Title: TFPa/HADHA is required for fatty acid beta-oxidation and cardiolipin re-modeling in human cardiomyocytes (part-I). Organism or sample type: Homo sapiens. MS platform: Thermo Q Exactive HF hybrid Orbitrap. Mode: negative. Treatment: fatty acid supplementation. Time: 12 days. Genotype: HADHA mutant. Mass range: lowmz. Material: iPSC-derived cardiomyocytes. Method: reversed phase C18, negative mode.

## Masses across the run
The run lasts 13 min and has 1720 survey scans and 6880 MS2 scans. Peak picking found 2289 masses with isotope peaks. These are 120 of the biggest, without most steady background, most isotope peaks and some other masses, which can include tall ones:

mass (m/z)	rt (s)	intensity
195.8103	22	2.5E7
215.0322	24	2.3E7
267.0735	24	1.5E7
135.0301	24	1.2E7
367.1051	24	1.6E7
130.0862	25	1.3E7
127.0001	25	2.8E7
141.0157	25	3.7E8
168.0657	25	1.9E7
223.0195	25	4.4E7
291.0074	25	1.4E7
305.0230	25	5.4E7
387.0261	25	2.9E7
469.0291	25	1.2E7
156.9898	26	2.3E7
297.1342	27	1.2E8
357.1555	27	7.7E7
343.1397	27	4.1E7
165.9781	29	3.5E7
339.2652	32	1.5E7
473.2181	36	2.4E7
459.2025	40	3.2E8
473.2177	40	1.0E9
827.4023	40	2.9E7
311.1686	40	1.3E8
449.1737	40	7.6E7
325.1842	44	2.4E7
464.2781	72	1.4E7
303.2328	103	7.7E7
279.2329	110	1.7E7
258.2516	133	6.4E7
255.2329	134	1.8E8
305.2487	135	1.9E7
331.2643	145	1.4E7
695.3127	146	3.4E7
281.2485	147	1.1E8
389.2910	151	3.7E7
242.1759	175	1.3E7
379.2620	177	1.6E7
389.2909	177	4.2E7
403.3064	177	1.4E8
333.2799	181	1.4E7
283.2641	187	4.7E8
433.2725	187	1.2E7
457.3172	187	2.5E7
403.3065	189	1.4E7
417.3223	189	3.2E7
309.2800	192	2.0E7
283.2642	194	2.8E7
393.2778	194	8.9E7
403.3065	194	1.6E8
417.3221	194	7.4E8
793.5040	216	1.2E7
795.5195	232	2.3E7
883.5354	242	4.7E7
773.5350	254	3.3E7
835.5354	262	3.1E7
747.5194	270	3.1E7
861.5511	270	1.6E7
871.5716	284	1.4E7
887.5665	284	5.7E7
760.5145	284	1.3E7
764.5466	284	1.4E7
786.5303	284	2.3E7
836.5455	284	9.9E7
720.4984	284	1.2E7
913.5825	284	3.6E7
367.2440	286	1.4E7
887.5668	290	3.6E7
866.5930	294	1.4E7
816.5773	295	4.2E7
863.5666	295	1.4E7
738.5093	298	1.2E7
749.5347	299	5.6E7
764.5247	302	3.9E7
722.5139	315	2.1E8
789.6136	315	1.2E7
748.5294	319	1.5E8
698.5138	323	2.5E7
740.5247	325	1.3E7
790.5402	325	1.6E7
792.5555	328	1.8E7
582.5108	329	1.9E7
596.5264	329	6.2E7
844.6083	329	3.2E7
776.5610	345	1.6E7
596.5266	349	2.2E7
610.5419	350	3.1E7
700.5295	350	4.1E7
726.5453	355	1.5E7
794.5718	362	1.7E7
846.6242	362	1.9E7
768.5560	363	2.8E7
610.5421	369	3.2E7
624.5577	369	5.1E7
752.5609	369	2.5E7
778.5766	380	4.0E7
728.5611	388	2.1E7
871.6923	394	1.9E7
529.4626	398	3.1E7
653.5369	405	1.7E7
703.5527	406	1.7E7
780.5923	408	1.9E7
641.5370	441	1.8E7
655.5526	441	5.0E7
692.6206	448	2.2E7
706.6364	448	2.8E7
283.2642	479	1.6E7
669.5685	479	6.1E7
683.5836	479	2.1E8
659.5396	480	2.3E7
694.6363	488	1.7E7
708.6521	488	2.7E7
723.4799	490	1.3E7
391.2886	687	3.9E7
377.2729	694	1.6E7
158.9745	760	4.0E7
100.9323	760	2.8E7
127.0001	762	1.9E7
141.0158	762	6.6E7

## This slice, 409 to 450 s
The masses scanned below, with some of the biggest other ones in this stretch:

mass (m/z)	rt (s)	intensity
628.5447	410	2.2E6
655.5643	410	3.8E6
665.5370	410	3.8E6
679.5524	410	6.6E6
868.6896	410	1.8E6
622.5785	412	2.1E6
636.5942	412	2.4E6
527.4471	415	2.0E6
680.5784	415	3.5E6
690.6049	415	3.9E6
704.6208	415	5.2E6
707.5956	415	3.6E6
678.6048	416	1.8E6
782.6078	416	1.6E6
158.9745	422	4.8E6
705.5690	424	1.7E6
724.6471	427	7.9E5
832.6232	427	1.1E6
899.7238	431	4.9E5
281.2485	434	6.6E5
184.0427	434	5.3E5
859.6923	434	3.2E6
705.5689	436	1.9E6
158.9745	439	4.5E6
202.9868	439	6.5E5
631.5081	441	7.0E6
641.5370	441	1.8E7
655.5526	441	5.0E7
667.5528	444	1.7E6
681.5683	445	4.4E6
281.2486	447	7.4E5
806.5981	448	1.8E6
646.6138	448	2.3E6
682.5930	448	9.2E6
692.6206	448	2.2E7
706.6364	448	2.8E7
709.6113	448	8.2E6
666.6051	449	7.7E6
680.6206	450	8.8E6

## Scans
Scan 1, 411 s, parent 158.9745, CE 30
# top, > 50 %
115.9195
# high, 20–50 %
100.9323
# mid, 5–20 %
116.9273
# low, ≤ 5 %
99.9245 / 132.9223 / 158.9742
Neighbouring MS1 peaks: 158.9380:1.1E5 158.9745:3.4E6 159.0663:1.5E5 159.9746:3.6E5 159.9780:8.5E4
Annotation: Reads as inorganic or metal-containing ion.

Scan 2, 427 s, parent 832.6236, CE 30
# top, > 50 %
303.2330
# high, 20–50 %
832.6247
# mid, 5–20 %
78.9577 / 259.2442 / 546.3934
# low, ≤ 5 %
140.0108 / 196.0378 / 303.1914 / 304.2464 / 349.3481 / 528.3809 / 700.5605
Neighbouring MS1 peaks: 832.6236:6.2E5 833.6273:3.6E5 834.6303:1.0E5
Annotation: Likely formula C49H88NO7P ([M-H]-, ion C49H87NO7P-). Likely class: Glycerophospholipids.
Fragment ions:
- 832.6247 C49H87NO7P- (precursor)
- 546.3934 C29H57NO6P-
- 528.3809 C29H55NO5P-
- 303.2330 C20H31O2-

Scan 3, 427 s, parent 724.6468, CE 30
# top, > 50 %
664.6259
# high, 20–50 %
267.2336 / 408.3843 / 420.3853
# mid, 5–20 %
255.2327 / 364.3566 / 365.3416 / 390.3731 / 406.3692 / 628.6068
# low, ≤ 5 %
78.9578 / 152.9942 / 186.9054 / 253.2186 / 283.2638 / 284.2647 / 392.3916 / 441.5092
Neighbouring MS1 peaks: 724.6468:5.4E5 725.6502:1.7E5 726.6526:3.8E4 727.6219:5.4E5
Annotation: Cer 42:1;O3, C42H83NO4, [M+CH3COO]- (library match). Class: ceramide.
Fragment ions:
- 664.6259 C42H82NO4- (loss of C2H4O2)
- 420.3853 C27H50NO2-
- 408.3843 C26H50NO2-
- 406.3692 C26H48NO2-
- 390.3731 C26H48NO-
- 365.3416 C24H45O2-
- 267.2336 C17H31O2-
- 255.2327 C16H31O2-

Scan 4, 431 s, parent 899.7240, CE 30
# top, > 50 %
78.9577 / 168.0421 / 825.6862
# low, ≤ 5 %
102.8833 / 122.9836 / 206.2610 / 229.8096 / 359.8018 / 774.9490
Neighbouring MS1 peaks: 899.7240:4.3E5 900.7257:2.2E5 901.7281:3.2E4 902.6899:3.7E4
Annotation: Lipid SM 44:2;O2 (C49H97N2O6P, [M+CH3COO]-); chains and positions are not fixed.
Fragment ions:
- 825.6862 C48H94N2O6P- (loss of C3H6O2)
- 168.0421 C4H11NO4P-

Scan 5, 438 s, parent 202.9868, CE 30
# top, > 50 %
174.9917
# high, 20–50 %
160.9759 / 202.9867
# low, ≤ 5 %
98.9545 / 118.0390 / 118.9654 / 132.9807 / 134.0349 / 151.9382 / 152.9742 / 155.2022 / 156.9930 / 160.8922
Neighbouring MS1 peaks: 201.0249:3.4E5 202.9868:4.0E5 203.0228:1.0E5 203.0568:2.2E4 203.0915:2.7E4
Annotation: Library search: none. Tentative formulas, best first: C6H4ClN2O4-, score 0.64. If C6H4ClN2O4-: peaks explained: 174.9917 C5H4ClN2O3-, 160.9759 C4H2ClN2O3-. Mass differences fit CO to 174.9917, C2H2O to 160.9759.

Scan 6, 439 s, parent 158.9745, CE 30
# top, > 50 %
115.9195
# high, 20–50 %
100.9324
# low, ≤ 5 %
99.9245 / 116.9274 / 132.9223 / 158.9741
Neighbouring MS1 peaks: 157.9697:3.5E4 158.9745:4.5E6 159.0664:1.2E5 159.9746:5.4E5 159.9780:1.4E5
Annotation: Reads as inorganic or metal-containing ion.

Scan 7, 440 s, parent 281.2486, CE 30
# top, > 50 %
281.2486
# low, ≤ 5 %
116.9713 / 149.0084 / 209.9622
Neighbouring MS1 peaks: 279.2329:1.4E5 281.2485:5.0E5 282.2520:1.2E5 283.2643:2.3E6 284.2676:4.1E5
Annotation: Tentative composition C18H33O2-. May be an in-source fragment.

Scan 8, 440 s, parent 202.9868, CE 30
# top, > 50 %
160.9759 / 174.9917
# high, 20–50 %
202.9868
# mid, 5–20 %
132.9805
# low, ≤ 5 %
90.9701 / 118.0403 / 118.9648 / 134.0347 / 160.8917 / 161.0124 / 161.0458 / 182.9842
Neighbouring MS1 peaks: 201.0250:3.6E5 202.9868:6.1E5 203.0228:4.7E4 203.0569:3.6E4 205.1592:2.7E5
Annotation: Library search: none. Tentative formulas, best first: C6H4ClN2O4-, score 0.33; C5H4N2O5P-, score 0.17. Mass differences fit CO to 174.9917, C2H2O to 160.9759.

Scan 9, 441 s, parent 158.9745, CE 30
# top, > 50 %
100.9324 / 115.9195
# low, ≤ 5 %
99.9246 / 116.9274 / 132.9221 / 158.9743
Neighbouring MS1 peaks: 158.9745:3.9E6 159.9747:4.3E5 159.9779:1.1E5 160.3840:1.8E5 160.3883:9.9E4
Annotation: Reads as inorganic or metal-containing ion.

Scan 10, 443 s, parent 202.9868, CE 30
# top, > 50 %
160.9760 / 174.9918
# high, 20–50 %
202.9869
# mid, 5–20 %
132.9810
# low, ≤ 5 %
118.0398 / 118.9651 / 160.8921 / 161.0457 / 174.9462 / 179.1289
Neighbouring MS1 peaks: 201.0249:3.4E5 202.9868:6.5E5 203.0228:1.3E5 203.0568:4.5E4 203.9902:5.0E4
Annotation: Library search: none. Tentative formulas, best first: C5H4N2O5P-, score 0.46. Mass differences fit CO to 174.9918, C2H2O to 160.9760.

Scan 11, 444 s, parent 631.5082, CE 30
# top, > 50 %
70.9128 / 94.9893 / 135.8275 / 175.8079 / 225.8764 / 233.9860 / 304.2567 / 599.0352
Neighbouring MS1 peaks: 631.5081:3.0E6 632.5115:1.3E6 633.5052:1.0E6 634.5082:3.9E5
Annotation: Reads as inorganic or metal-containing ion.

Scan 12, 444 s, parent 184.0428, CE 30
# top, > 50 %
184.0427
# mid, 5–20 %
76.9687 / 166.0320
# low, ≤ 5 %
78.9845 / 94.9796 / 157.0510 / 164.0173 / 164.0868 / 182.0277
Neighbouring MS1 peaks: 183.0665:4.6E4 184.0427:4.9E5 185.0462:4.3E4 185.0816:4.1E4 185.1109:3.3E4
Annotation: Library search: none. No formula scored well. Mass differences fit H2O to 166.0320.

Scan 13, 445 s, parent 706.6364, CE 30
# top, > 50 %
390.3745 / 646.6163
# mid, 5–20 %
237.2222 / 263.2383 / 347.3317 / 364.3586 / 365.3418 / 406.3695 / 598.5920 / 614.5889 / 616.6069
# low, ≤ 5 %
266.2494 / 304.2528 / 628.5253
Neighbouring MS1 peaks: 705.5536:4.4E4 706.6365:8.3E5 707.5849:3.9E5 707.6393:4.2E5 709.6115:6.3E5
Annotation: The ion is C44H84NO5-. Likely class: Sphingolipids.
Fragment ions:
- 614.5889 C41H76NO2- (loss of C3H8O3)
- 598.5920 C41H76NO-
- 406.3695 C26H48NO2-
- 390.3745 C26H48NO-
- 365.3418 C24H45O2-
- 364.3586 C24H46NO-
- 347.3317 C24H43O-
- 263.2383 C18H31O-
- 237.2222 C16H29O-

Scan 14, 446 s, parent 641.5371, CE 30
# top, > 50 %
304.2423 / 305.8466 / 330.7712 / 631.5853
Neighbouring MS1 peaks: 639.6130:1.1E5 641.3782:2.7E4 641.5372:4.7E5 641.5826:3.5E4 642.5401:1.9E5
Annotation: Tentative composition C38H73O7-. Some main peaks are unassigned, so the spectrum may be mixed.

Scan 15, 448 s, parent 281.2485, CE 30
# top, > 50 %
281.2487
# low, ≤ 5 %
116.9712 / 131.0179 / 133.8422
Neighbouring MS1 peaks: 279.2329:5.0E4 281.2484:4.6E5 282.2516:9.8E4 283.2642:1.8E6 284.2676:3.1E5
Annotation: Reads as inorganic or metal-containing ion. A better scan would help confirm this.

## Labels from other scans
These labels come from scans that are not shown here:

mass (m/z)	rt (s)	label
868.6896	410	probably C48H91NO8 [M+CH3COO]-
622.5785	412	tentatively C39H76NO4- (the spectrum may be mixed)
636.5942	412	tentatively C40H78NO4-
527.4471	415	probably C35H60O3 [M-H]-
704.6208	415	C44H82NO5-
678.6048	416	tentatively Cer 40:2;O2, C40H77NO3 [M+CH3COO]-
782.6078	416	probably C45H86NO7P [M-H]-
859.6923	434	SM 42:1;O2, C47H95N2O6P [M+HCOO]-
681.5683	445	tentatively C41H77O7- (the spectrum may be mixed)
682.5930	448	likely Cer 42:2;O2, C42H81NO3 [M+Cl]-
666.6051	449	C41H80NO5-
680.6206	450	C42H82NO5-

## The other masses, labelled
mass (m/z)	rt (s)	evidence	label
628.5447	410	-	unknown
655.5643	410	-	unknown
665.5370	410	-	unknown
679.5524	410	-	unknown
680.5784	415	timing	probably [M+Cl]- of the molecule that gives 704.6208 (C42H79NO3)
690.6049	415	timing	probably [M+HCOO]- of the molecule that gives 704.6208 (C42H79NO3)
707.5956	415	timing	probably [M+NO3]- of the molecule that gives 704.6208 (C42H79NO3)
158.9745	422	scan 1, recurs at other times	probably an inorganic or metal-containing ion (perhaps background, or a peak's tail)
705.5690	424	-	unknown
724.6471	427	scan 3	putatively Cer 42:1;O3, C42H83NO4 [M+CH3COO]-
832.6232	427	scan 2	probably C49H88NO7P [M-H]-
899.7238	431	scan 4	SM 44:2;O2, C49H97N2O6P [M+CH3COO]-
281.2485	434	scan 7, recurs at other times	tentatively C18H33O2- (perhaps background, or a peak's tail)
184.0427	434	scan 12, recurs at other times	unknown (perhaps background, or a peak's tail)
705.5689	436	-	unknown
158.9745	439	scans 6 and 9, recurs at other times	probably an inorganic or metal-containing ion (perhaps background, or a peak's tail)
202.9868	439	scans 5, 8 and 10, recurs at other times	unknown (perhaps background, or a peak's tail)
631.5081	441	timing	probably [M+Cl]- of the molecule that gives 641.5370 (tentatively C37H72O5)
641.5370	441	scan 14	tentatively C38H73O7- (the spectrum may be mixed), which with 655.5526 and 631.5081 fits [M+HCOO]- of C37H72O5
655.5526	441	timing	probably [M+CH3COO]- of the molecule that gives 641.5370 (tentatively C37H72O5)
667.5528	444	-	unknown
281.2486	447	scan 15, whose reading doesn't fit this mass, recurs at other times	unknown (perhaps background, or a peak's tail)
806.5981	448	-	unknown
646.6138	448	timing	probably [M-H]- of the molecule that gives 682.5930 (likely Cer 42:2;O2)
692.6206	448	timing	probably [M+HCOO]- of the molecule that gives 682.5930 (likely Cer 42:2;O2)
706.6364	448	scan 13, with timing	probably [M+CH3COO]- of the molecule that gives 682.5930 (likely Cer 42:2;O2)
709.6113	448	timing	probably [M+NO3]- of the molecule that gives 682.5930 (likely Cer 42:2;O2)

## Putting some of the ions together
- At 415 s, 4 masses probably come from one molecule, C42H79NO3: 704.6208 [M+CH3COO]-, 690.6049 [M+HCOO]-, 680.5784 [M+Cl]- and 707.5956 [M+NO3]-.
- At 441 s, 3 masses probably come from one molecule, C37H72O5: 641.5370 [M+HCOO]-, 655.5526 [M+CH3COO]- and 631.5081 [M+Cl]-.
- At 448 s, 5 masses probably come from one molecule, likely Cer 42:2;O2 (C42H81NO3): 682.5930 [M+Cl]-, 646.6138 [M-H]-, 692.6206 [M+HCOO]-, 706.6364 [M+CH3COO]- and 709.6113 [M+NO3]-.